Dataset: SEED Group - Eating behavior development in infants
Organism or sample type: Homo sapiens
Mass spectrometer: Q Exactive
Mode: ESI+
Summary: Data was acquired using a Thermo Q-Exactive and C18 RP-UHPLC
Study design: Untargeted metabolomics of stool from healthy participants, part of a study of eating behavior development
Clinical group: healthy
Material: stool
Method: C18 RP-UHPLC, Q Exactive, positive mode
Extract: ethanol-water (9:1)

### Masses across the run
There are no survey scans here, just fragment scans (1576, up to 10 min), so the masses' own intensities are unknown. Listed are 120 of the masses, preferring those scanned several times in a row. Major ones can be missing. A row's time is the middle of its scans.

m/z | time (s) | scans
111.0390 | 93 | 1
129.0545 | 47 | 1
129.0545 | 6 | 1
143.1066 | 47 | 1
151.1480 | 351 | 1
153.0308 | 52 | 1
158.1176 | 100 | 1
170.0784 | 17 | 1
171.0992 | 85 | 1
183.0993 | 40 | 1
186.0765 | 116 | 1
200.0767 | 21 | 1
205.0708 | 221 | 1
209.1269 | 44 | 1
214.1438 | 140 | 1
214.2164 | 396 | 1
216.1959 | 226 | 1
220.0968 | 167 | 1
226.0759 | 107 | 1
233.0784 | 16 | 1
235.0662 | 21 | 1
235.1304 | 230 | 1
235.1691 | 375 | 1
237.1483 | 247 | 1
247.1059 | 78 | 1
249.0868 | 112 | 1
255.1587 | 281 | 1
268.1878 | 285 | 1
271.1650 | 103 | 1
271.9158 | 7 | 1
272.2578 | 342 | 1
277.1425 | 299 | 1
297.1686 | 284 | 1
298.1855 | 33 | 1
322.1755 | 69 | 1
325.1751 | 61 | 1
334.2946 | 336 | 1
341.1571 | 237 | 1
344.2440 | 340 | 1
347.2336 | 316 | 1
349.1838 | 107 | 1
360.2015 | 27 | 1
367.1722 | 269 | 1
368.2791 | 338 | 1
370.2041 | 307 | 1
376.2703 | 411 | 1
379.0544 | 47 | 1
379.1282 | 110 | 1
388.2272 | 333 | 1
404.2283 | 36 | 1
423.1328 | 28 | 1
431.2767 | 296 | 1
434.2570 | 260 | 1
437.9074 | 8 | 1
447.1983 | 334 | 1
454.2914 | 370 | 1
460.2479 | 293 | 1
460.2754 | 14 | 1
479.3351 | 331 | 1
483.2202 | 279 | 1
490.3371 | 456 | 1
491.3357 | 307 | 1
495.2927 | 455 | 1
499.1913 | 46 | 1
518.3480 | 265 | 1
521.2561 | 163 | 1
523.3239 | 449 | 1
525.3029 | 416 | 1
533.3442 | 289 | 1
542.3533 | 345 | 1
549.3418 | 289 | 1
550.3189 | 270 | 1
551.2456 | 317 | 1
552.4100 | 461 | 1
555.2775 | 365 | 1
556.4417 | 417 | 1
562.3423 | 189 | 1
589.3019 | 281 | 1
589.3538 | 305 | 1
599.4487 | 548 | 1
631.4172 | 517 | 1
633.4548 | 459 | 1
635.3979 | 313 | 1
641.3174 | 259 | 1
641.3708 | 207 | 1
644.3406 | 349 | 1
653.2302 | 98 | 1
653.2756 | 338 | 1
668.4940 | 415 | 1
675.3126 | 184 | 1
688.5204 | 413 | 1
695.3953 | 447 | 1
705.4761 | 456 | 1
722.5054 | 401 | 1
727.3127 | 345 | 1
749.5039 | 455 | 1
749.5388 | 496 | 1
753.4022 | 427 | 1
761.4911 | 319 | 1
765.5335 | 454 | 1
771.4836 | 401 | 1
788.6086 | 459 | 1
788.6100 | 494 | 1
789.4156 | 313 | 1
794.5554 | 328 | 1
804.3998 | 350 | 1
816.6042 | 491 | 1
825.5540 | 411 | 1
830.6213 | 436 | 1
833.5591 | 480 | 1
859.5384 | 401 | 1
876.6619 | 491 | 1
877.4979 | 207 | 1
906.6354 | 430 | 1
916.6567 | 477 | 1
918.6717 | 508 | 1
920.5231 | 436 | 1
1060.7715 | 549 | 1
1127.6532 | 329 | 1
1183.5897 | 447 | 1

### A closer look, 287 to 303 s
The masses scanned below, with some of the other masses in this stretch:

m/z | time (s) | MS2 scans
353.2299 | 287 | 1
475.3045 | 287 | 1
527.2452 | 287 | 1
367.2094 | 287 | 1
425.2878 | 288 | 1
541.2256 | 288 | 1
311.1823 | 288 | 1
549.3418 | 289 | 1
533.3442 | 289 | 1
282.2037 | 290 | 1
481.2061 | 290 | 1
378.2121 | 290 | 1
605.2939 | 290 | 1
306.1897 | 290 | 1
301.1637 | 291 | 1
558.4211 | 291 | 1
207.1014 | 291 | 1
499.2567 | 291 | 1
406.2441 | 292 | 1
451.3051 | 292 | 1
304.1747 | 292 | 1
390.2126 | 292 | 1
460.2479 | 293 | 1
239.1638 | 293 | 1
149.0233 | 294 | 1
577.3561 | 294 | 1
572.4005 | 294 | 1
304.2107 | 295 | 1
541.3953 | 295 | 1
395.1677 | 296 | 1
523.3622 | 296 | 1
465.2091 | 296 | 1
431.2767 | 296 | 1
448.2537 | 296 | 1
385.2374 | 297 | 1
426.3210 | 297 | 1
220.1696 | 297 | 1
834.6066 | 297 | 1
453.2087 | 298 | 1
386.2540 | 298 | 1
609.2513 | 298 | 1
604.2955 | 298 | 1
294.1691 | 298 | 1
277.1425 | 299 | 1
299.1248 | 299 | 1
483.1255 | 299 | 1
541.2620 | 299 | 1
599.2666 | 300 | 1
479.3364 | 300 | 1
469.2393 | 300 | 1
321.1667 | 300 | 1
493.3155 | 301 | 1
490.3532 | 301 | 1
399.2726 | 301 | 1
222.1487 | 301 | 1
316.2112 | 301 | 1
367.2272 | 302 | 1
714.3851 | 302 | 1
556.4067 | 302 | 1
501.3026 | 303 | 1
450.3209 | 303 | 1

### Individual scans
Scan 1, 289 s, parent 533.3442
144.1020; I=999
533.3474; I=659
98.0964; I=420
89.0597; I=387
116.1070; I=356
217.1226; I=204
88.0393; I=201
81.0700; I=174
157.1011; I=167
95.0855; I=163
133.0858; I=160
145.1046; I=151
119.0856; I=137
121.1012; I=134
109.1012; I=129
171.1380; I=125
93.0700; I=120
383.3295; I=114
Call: Low-mass fragments fit 171.1380 C10H19O2+, 157.1011 C12H13+, 144.1020 C7H14NO2+, 121.1012 C9H13+, 119.0856 C9H11+, 116.1070 C6H14NO+, 109.1012 C8H13+, 98.0964 C6H12N+, 95.0855 C7H11+, 93.0700 C7H9+, 89.0597 C4H9O2+, 88.0393 C3H6NO2+, 81.0700 C6H9+. Ranked ion formulas (unconfirmed): C26H49N2O9+ 0.14.

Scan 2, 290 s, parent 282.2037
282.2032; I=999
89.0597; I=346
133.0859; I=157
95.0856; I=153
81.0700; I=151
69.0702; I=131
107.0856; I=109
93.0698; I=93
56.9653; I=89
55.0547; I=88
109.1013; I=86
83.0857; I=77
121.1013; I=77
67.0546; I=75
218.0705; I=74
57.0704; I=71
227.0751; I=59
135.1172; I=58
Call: Low-mass fragments fit 89.0597 C4H9O2+, 83.0857 C6H11+, 81.0700 C6H9+, 69.0702 C5H9+, 67.0546 C5H7+, 57.0704 C4H9+, 55.0547 C4H7+.

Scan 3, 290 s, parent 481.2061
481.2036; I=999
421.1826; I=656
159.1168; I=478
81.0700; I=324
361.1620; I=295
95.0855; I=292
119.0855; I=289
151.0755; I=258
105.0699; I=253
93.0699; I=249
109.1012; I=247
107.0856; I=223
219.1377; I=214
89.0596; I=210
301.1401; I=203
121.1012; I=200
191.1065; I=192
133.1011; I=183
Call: Ion C22H34NaO10+, likely [M+Na]+ of C22H34O10; structure open. Estimated probability 0.81.
Fragment ions:
  481.2036 C22H34NaO10+ precursor
  421.1826 C20H30NaO8+
  361.1620 C18H26NaO6+
  301.1401 C16H22NaO4+
  219.1377 C14H19O2+
  191.1065 C12H15O2+
  159.1168 C12H15+
  151.0755 C9H11O2+
  121.1012 C9H13+
  119.0855 C9H11+
  109.1012 C8H13+
  107.0856 C8H11+
  105.0699 C8H9+
  95.0855 C7H11+
  93.0699 C7H9+
  89.0596 C4H9O2+
  81.0700 C6H9+

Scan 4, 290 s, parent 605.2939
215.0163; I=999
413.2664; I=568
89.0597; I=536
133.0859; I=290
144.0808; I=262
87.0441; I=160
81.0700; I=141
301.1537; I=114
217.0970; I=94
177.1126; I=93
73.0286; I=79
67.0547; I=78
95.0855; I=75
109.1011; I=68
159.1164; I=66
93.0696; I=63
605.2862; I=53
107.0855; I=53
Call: Ion C33H41N4O7+, likely [M+H]+ of C33H40N4O7; structure open. This scan alone may not settle the call. Estimated probability 0.73.
Fragment ions:
  301.1537 C17H21N2O3+
  217.0970 C12H13N2O2+
  215.0163 C6H5N3O6+•
  159.1164 C12H15+
  144.0808 C10H10N+
  109.1011 C8H13+
  107.0855 C8H11+
  95.0855 C7H11+
  93.0696 C7H9+
  87.0441 C4H7O2+
  81.0700 C6H9+
  73.0286 C3H5O2+
  67.0547 C5H7+

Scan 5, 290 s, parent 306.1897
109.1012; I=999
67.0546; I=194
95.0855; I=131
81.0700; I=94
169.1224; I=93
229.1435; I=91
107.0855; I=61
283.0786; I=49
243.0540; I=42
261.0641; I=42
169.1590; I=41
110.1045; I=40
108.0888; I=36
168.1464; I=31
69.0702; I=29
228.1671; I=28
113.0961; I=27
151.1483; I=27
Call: Low-mass fragments fit 169.1224 C10H17O2+, 109.1012 C8H13+, 107.0855 C8H11+, 95.0855 C7H11+, 81.0700 C6H9+, 67.0546 C5H7+. Ranked ion formulas (unconfirmed): C14H28NO6+ 0.18. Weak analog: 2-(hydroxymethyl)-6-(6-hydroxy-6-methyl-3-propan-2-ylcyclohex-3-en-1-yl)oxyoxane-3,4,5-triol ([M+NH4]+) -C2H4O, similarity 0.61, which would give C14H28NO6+.

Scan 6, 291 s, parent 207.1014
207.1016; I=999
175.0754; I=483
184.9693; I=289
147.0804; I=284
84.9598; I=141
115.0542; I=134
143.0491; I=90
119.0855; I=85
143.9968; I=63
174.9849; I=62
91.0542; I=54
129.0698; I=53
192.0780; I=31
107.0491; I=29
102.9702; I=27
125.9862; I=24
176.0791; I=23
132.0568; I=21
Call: Tentative composition C12H15O3+. This spectrum alone may not be enough to confirm it. Estimated probability 0.82.
Fragment ions:
  207.1016 C12H15O3+ precursor
  175.0754 C11H11O2+
  147.0804 C10H11O+
  143.0491 C10H7O+
  129.0698 C10H9+
  119.0855 C9H11+
  115.0542 C9H7+
  107.0491 C7H7O+
  91.0542 C7H7+

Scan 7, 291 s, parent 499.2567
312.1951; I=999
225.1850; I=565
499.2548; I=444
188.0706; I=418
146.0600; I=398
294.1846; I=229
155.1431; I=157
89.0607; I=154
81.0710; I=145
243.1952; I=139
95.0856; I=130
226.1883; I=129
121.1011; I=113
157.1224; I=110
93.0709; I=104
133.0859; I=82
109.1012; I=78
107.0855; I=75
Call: Low-mass fragments fit 157.1224 C9H17O2+, 155.1431 C10H19O+, 121.1011 C9H13+, 109.1012 C8H13+, 107.0855 C8H11+, 95.0856 C7H11+.

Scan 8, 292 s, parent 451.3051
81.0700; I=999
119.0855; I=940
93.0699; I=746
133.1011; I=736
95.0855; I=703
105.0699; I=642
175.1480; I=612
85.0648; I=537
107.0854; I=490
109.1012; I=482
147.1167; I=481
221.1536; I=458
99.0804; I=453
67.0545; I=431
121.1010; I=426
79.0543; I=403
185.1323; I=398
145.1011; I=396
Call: Ion formula C26H43O6+; adduct and structure open. Estimated probability 0.95.
Fragment ions:
  221.1536 C14H21O2+
  185.1323 C14H17+
  175.1480 C13H19+
  147.1167 C11H15+
  145.1011 C11H13+
  121.1010 C9H13+
  119.0855 C9H11+
  109.1012 C8H13+
  107.0854 C8H11+
  105.0699 C8H9+
  99.0804 C6H11O+
  95.0855 C7H11+
  93.0699 C7H9+
  85.0648 C5H9O+
  81.0700 C6H9+
  79.0543 C6H7+
  67.0545 C5H7+

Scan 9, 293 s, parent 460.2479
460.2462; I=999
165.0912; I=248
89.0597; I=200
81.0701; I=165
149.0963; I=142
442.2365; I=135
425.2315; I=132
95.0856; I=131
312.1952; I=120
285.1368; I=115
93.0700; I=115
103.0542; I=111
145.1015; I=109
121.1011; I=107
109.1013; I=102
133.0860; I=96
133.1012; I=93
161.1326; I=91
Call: Ion C29H34NO4+, likely [M+H]+ of C29H33NO4; structure open. Estimated probability 0.78. Class: Prenol lipids. This scan alone may not settle the call.
Fragment ions:
  460.2462 C29H34NO4+ precursor
  442.2365 C29H32NO3+
  312.1952 C20H26NO2+
  285.1368 C17H19NO3+•
  165.0912 C10H13O2+
  161.1326 C12H17+
  149.0963 C10H13O+
  145.1015 C11H13+
  121.1011 C9H13+
  109.1013 C8H13+
  103.0542 C8H7+
  95.0856 C7H11+
  93.0700 C7H9+
  81.0701 C6H9+
Possible structures for C29H33NO4 [M+H]+ (probability):
  C=C1C2CC3C4N5CC6(C)CCCC47C(C2OC(=O)C=Cc2ccccc2)C3(CC5(O)C67)C1O 0.07
  C=C1C2CC3C4N5CC6(C)CCCC47C(C2O)C3(CC5(O)C67)C1OC(=O)C=Cc1ccccc1 0.06
  none of these 0.87

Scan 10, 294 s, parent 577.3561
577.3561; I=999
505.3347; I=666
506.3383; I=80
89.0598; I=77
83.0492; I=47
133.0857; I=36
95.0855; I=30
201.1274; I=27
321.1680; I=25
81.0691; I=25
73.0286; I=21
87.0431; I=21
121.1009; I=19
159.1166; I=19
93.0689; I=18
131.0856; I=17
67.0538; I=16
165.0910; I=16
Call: Low-mass fragments fit 89.0598 C4H9O2+, 83.0492 C5H7O+. Ranked ion formulas (unconfirmed): C33H53O6S+ 0.20.

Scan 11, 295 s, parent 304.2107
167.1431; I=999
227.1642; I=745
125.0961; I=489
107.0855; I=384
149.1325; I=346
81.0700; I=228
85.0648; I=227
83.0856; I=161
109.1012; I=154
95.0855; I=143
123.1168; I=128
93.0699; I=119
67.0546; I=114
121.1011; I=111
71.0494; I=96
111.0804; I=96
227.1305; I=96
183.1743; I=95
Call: Ion C15H30NO5+, likely [M+NH4]+ of C15H26O5; structure open. Estimated probability 0.80.
Fragment ions:
  227.1642 C13H23O3+
  183.1743 C12H23O+
  167.1431 C11H19O+
  149.1325 C11H17+
  125.0961 C8H13O+
  123.1168 C9H15+
  121.1011 C9H13+
  111.0804 C7H11O+
  109.1012 C8H13+
  107.0855 C8H11+
  95.0855 C7H11+
  93.0699 C7H9+
  85.0648 C5H9O+
  83.0856 C6H11+
  81.0700 C6H9+
  71.0494 C4H7O+
  67.0546 C5H7+

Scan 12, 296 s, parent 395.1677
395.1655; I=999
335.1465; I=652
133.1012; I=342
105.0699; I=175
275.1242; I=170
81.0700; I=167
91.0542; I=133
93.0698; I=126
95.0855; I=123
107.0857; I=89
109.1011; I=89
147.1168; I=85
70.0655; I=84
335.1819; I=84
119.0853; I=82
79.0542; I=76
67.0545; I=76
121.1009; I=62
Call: Precursor loses C2H4O2 to 335.1465. Low-mass fragments fit 147.1168 C11H15+, 121.1009 C9H13+, 119.0853 C9H11+, 109.1011 C8H13+, 107.0857 C8H11+, 105.0699 C8H9+, 95.0855 C7H11+, 93.0698 C7H9+, 91.0542 C7H7+, 81.0700 C6H9+, 79.0542 C6H7+, 70.0655 C4H8N+, 67.0545 C5H7+.

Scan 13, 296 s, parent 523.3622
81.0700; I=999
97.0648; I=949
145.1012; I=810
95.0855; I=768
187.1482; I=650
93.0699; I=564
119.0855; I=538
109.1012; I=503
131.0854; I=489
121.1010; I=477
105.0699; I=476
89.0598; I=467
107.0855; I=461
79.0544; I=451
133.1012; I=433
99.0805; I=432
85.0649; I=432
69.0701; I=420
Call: Tentative composition C30H51O7+. This scan alone may not settle the call. Estimated probability 0.76.
Fragment ions:
  187.1482 C14H19+
  145.1012 C11H13+
  131.0854 C10H11+
  121.1010 C9H13+
  119.0855 C9H11+
  109.1012 C8H13+
  107.0855 C8H11+
  105.0699 C8H9+
  99.0805 C6H11O+
  97.0648 C6H9O+
  95.0855 C7H11+
  93.0699 C7H9+
  85.0649 C5H9O+
  81.0700 C6H9+
  79.0544 C6H7+
  69.0701 C5H9+

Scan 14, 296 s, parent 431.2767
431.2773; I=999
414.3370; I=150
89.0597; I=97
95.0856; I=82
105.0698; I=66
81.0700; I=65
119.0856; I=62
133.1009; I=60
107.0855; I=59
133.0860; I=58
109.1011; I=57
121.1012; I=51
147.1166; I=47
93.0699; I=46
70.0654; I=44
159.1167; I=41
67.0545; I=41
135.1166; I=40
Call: Low-mass fragments fit 159.1167 C12H15+, 147.1166 C11H15+, 135.1166 C10H15+, 121.1012 C9H13+, 119.0856 C9H11+, 109.1011 C8H13+, 107.0855 C8H11+, 105.0698 C8H9+, 95.0856 C7H11+, 93.0699 C7H9+, 89.0597 C4H9O2+, 81.0700 C6H9+, 70.0654 C4H8N+, 67.0545 C5H7+.

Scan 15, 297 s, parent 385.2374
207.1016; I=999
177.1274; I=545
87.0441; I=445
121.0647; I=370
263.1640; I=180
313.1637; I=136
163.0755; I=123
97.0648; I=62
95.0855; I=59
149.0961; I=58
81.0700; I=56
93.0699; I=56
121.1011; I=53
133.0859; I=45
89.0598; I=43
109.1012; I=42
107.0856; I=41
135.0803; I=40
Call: Ion formula C24H33O4+; adduct and structure open. This scan alone may not settle the call. Estimated probability 0.94.
Fragment ions:
  263.1640 C16H23O3+
  207.1016 C12H15O3+
  177.1274 C12H17O+
  163.0755 C10H11O2+
  149.0961 C10H13O+
  135.0803 C9H11O+
  121.1011 C9H13+
  121.0647 C8H9O+
  109.1012 C8H13+
  107.0856 C8H11+
  97.0648 C6H9O+
  95.0855 C7H11+
  93.0699 C7H9+
  87.0441 C4H7O2+
  81.0700 C6H9+

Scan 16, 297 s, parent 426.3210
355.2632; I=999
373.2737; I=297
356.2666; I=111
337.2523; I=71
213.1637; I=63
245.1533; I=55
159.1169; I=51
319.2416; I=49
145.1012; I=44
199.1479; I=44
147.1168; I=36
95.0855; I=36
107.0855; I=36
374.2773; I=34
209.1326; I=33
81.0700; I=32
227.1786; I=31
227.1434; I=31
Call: Level 2: cholic acid | C24H40O5 | [M+NH4]+ | CC(CCC(=O)O)C1CCC2C3C(O)CC4CC(O)CCC4(C)C3CC(O)C12C. (Steroids and steroid derivatives).
Fragment ions:
  373.2737 C24H37O3+
  355.2632 C24H35O2+
  337.2523 C24H33O+
  227.1786 C17H23+
  227.1434 C16H19O+
  213.1637 C16H21+
  209.1326 C16H17+
  199.1479 C15H19+
  159.1169 C12H15+
  147.1168 C11H15+
  145.1012 C11H13+
  107.0855 C8H11+
  95.0855 C7H11+
  81.0700 C6H9+

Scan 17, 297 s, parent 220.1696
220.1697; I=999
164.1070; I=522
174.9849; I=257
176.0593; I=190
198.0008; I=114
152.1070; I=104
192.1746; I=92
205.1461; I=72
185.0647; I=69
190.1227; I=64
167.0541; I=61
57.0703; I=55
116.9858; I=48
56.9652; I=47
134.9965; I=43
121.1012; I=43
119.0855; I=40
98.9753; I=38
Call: Ion C14H22NO+, likely [M+H]+ of C14H21NO; structure open. Estimated probability 0.79.
Fragment ions:
  220.1697 C14H22NO+ precursor
  205.1461 C13H19NO+•
  192.1746 C13H22N+
  190.1227 C12H16NO+
  164.1070 C10H14NO+
  152.1070 C9H14NO+
  121.1012 C9H13+
  119.0855 C9H11+
  57.0703 C4H9+

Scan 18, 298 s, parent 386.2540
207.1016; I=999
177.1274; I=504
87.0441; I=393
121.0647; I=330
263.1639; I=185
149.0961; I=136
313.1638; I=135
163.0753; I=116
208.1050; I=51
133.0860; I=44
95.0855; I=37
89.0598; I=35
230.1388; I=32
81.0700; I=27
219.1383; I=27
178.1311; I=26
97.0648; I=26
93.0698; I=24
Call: Likely Cc1cc(CCC(=O)OCCOCCOCCO)cc(C(C)(C)C)c1O (C20H32O6, [M+NH4]+). Estimated probability 0.79. Class: Benzene and substituted derivatives.
Fragment ions:
  313.1638 C16H25O6+
  207.1016 C12H15O3+
  177.1274 C12H17O+
  163.0753 C10H11O2+
  149.0961 C10H13O+
  121.0647 C8H9O+
  87.0441 C4H7O2+
Possible structures for C20H32O6 [M+NH4]+ (probability):
  Cc1cc(CCC(=O)OCCOCCOCCO)cc(C(C)(C)C)c1O 0.79
  none of these 0.21

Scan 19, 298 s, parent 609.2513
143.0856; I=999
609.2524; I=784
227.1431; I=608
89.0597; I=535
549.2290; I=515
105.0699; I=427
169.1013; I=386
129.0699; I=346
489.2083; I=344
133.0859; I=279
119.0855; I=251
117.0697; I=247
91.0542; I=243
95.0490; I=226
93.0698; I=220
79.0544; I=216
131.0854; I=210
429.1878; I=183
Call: Ion C28H42NaO13+, likely [M+Na]+ of C28H42O13; structure open. Estimated probability 0.83.
Fragment ions:
  609.2524 C28H42NaO13+ precursor
  549.2290 C26H38NaO11+
  489.2083 C24H34NaO9+
  429.1878 C22H30NaO7+
  227.1431 C16H19O+
  169.1013 C13H13+
  143.0856 C11H11+
  131.0854 C10H11+
  129.0699 C10H9+
  119.0855 C9H11+
  117.0697 C9H9+
  105.0699 C8H9+
  95.0490 C6H7O+
  93.0698 C7H9+
  91.0542 C7H7+
  89.0597 C4H9O2+
  79.0544 C6H7+

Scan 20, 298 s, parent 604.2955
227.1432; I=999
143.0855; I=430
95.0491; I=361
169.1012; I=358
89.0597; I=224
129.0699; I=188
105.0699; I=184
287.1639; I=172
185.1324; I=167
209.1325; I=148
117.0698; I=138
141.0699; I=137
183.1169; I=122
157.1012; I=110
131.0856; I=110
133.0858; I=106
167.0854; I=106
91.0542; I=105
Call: Appears at about the same time as scan 19, and the two masses fit one molecule, C28H42O13, as [M+Na]+ there and [M+NH4]+ here. The ion is then C28H46NO13+.
Fragment ions:
  287.1639 C18H23O3+
  227.1432 C16H19O+
  209.1325 C16H17+
  185.1324 C14H17+
  183.1169 C14H15+
  169.1012 C13H13+
  167.0854 C13H11+
  157.1012 C12H13+
  143.0855 C11H11+
  141.0699 C11H9+
  131.0856 C10H11+
  129.0699 C10H9+
  117.0698 C9H9+
  105.0699 C8H9+
  95.0491 C6H7O+
  91.0542 C7H7+
  89.0597 C4H9O2+

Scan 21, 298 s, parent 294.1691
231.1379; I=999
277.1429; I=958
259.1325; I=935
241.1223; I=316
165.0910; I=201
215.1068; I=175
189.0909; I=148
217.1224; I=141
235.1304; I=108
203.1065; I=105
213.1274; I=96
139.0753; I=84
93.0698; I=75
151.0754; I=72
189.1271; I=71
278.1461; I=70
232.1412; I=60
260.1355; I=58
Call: Ion C16H24NO4+, likely [M+NH4]+ of C16H20O4; structure open. Estimated probability 0.98.
Fragment ions:
  277.1429 C16H21O4+
  259.1325 C16H19O3+
  241.1223 C16H17O2+
  231.1379 C15H19O2+
  217.1224 C14H17O2+
  215.1068 C14H15O2+
  213.1274 C15H17O+
  203.1065 C13H15O2+
  189.1271 C13H17O+
  189.0909 C12H13O2+
  165.0910 C10H13O2+
  151.0754 C9H11O2+
  139.0753 C8H11O2+
  93.0698 C7H9+
Possible structures for C16H20O4 [M+NH4]+ (probability):
  CC1=C(C)C(=O)C(CCC2(C)CCC(=O)O2)=C(C)C1=O 0.24
  CC(=CCC1=C(C)C(=O)C(C)=C(C)C1=O)CCC(=O)O 0.16
  none of these 0.60

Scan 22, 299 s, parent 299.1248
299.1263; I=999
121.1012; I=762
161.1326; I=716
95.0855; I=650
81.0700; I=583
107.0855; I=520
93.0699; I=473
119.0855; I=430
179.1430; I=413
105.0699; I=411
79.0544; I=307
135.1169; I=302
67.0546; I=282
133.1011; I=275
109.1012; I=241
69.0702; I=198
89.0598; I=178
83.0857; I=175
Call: Comes out with scan 21, and together they fit one molecule, C16H20O4, as [M+NH4]+ there and [M+Na]+ here. The ion is then C16H20NaO4+.
Fragment ions:
  299.1263 C16H20NaO4+ precursor
  179.1430 C12H19O+
  161.1326 C12H17+
  135.1169 C10H15+
  121.1012 C9H13+
  119.0855 C9H11+
  109.1012 C8H13+
  107.0855 C8H11+
  105.0699 C8H9+
  95.0855 C7H11+
  93.0699 C7H9+
  83.0857 C6H11+
  81.0700 C6H9+
  79.0544 C6H7+
  69.0702 C5H9+
  67.0546 C5H7+

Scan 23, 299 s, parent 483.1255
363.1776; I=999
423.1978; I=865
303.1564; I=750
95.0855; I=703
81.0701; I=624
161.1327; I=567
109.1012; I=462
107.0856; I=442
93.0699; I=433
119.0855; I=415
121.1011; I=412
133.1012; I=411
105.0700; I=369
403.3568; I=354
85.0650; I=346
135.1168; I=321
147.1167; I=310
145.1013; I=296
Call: Low-mass fragments fit 161.1327 C12H17+, 147.1167 C11H15+, 145.1013 C11H13+, 135.1168 C10H15+, 121.1011 C9H13+, 119.0855 C9H11+, 109.1012 C8H13+, 107.0856 C8H11+, 105.0700 C8H9+, 95.0855 C7H11+, 93.0699 C7H9+, 85.0650 C5H9O+, 81.0701 C6H9+.

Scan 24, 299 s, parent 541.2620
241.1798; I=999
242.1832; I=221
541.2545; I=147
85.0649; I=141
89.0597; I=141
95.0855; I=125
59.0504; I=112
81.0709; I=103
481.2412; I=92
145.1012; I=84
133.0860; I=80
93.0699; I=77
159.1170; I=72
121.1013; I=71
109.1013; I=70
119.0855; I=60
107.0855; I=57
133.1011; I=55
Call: Tentative composition C27H41O11+. This scan alone may not settle the call. Estimated probability 0.77.
Fragment ions:
  481.2412 C25H37O9+
  241.1798 C14H25O3+
  159.1170 C12H15+
  145.1012 C11H13+
  121.1013 C9H13+
  119.0855 C9H11+
  109.1013 C8H13+
  107.0855 C8H11+
  95.0855 C7H11+
  93.0699 C7H9+
  89.0597 C4H9O2+
  85.0649 C5H9O+

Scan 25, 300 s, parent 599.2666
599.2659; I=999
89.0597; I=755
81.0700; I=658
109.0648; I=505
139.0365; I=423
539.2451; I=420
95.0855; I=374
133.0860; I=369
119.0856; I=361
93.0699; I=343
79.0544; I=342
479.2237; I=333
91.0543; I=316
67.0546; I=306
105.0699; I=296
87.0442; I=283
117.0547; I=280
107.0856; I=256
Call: Tentative composition C27H44NaO13+. Another ion of the same compound would help confirm this. Estimated probability 0.57.
Fragment ions:
  599.2659 C27H44NaO13+ precursor
  539.2451 C25H40NaO11+
  479.2237 C23H36NaO9+
  139.0365 C5H8NaO3+
  119.0856 C9H11+
  117.0547 C5H9O3+
  109.0648 C7H9O+
  107.0856 C8H11+
  105.0699 C8H9+
  95.0855 C7H11+
  93.0699 C7H9+
  91.0543 C7H7+
  89.0597 C4H9O2+
  87.0442 C4H7O2+
  81.0700 C6H9+
  79.0544 C6H7+
  67.0546 C5H7+

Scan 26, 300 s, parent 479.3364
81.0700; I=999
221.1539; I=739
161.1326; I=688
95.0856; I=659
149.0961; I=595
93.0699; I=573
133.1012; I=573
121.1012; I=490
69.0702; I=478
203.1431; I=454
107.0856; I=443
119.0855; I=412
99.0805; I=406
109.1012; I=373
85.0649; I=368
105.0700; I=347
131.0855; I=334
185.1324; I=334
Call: Ion formula C28H47O6+; adduct and structure open. Estimated probability 1.00.
Fragment ions:
  221.1539 C14H21O2+
  203.1431 C14H19O+
  185.1324 C14H17+
  161.1326 C12H17+
  149.0961 C10H13O+
  131.0855 C10H11+
  121.1012 C9H13+
  119.0855 C9H11+
  109.1012 C8H13+
  107.0856 C8H11+
  105.0700 C8H9+
  99.0805 C6H11O+
  95.0856 C7H11+
  93.0699 C7H9+
  85.0649 C5H9O+
  81.0700 C6H9+
  69.0702 C5H9+

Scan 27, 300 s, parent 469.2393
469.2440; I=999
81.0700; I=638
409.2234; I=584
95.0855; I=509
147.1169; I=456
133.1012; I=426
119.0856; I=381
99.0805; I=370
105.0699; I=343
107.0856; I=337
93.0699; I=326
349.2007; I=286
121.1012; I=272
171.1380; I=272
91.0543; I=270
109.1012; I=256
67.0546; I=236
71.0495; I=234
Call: Low-mass fragments fit 147.1169 C11H15+, 121.1012 C9H13+, 119.0856 C9H11+, 109.1012 C8H13+, 107.0856 C8H11+, 105.0699 C8H9+, 99.0805 C6H11O+, 95.0855 C7H11+, 93.0699 C7H9+, 91.0543 C7H7+, 81.0700 C6H9+, 71.0495 C4H7O+, 67.0546 C5H7+. Ranked ion formulas (unconfirmed): C22H38NaO9+ 0.16. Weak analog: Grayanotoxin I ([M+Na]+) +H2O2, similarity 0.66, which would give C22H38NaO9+.

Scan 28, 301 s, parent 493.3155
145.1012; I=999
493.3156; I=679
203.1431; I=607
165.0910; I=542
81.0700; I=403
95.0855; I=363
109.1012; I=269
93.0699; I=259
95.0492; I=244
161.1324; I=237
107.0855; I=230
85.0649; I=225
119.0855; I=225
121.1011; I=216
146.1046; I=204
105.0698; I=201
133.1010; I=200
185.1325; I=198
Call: Level 4: C28H45O7+.
Fragment ions:
  493.3156 C28H45O7+ precursor
  203.1431 C14H19O+
  185.1325 C14H17+
  165.0910 C10H13O2+
  161.1324 C12H17+
  145.1012 C11H13+
  121.1011 C9H13+
  119.0855 C9H11+
  109.1012 C8H13+
  107.0855 C8H11+
  105.0698 C8H9+
  95.0855 C7H11+
  95.0492 C6H7O+
  93.0699 C7H9+
  85.0649 C5H9O+
  81.0700 C6H9+

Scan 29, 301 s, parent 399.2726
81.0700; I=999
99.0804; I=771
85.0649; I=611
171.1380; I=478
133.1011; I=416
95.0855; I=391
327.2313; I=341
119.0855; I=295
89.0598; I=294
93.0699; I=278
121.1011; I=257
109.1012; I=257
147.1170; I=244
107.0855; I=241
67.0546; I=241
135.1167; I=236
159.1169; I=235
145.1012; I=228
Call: Low-mass fragments fit 159.1169 C12H15+, 147.1170 C11H15+, 145.1012 C11H13+, 135.1167 C10H15+, 121.1011 C9H13+, 119.0855 C9H11+, 109.1012 C8H13+, 107.0855 C8H11+, 99.0804 C6H11O+, 95.0855 C7H11+, 93.0699 C7H9+, 89.0598 C4H9O2+, 85.0649 C5H9O+, 81.0700 C6H9+, 67.0546 C5H7+.

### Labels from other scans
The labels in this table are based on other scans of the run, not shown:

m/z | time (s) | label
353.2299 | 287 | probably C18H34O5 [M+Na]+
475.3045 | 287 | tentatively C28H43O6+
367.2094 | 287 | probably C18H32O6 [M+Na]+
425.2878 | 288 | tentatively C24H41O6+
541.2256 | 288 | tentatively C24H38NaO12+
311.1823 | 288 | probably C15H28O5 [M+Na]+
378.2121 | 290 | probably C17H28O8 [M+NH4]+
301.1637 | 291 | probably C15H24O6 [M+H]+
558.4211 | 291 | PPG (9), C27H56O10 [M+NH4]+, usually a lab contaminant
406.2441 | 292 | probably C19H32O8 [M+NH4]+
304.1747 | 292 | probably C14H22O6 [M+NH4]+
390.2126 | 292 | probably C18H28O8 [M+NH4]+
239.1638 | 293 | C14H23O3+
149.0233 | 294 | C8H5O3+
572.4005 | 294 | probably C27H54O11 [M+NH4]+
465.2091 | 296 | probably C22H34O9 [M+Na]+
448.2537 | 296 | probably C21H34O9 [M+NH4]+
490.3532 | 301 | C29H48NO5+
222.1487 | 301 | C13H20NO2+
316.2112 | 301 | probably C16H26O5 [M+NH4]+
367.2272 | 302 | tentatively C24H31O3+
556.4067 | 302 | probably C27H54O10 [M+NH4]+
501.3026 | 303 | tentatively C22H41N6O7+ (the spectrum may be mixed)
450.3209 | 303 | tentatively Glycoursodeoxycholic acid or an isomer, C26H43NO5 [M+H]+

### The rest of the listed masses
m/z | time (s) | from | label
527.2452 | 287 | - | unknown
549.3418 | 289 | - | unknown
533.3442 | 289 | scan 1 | unknown
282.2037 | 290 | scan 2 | unknown
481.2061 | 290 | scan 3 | probably C22H34O10 [M+Na]+
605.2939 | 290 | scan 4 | probably C33H40N4O7 [M+H]+
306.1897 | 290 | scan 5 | unknown
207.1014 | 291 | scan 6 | tentatively C12H15O3+
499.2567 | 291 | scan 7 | unknown
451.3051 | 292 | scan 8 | C26H43O6+
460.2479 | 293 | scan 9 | probably C29H33NO4 [M+H]+
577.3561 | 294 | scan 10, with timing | probably [M+Na]+ of the molecule that gives 572.4005 (C27H54O11)
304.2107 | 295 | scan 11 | probably C15H26O5 [M+NH4]+
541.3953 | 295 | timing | probably [M+H]+ of the molecule that gives 558.4211 (PPG (9)), usually a lab contaminant
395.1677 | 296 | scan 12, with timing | probably [M+Na]+ of the molecule that gives 390.2126 (C18H28O8)
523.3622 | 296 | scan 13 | tentatively C30H51O7+
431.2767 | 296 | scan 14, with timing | probably [M+Na]+ of the molecule that gives 426.3210 (putatively cholic acid)
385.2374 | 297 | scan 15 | probably C24H33O4+
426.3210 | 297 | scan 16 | putatively cholic acid, C24H40O5 [M+NH4]+
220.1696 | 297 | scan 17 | probably C14H21NO [M+H]+
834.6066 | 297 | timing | probably [2M+NH4]+ of the molecule that gives 426.3210 (putatively cholic acid)
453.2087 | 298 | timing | probably [M+Na]+ of the molecule that gives 448.2537 (C21H34O9)
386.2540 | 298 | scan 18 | likely Cc1cc(CCC(=O)OCCOCCOCCO)cc(C(C)(C)C)c1O, C20H32O6 [M+NH4]+, usually a lab contaminant
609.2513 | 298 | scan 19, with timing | probably [M+Na]+ of the molecule that gives 604.2955 (C28H42O13)
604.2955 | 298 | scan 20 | probably C28H42O13 [M+NH4]+
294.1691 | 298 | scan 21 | probably C16H20O4 [M+NH4]+
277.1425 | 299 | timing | probably [M+H]+ of the molecule that gives 294.1691 (C16H20O4)
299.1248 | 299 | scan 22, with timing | probably [M+Na]+ of the molecule that gives 294.1691 (C16H20O4)
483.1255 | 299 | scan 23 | unknown
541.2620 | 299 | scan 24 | tentatively C27H41O11+
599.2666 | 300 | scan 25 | tentatively C27H44NaO13+
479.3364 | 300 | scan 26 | C28H47O6+
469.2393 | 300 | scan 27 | unknown
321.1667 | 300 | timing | probably [M+Na]+ of the molecule that gives 316.2112 (C16H26O5)
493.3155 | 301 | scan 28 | C28H45O7+
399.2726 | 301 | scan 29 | unknown
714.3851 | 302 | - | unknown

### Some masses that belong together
- At 291 s, 2 masses probably come from one molecule, PPG (9) (C27H56O10), usually a lab contaminant: 558.4211 [M+NH4]+ and 541.3953 [M+H]+.
- At 292 s, 2 masses probably come from one molecule, C18H28O8: 390.2126 [M+NH4]+ and 395.1677 [M+Na]+.
- At 294 s, 2 masses probably come from one molecule, C27H54O11: 572.4005 [M+NH4]+ and 577.3561 [M+Na]+.
- At 296 s, 2 masses probably come from one molecule, C21H34O9: 448.2537 [M+NH4]+ and 453.2087 [M+Na]+.
- At 297 s, 3 masses probably come from one molecule, putatively cholic acid (C24H40O5): 426.3210 [M+NH4]+, 431.2767 [M+Na]+ and 834.6066 [2M+NH4]+.
- At 298 s, 2 masses probably come from one molecule, C28H42O13: 604.2955 [M+NH4]+ and 609.2513 [M+Na]+.
- At 298 s, 3 masses probably come from one molecule, C16H20O4: 294.1691 [M+NH4]+, 277.1425 [M+H]+ and 299.1248 [M+Na]+.
- At 301 s, 2 masses probably come from one molecule, C16H26O5: 316.2112 [M+NH4]+ and 321.1667 [M+Na]+.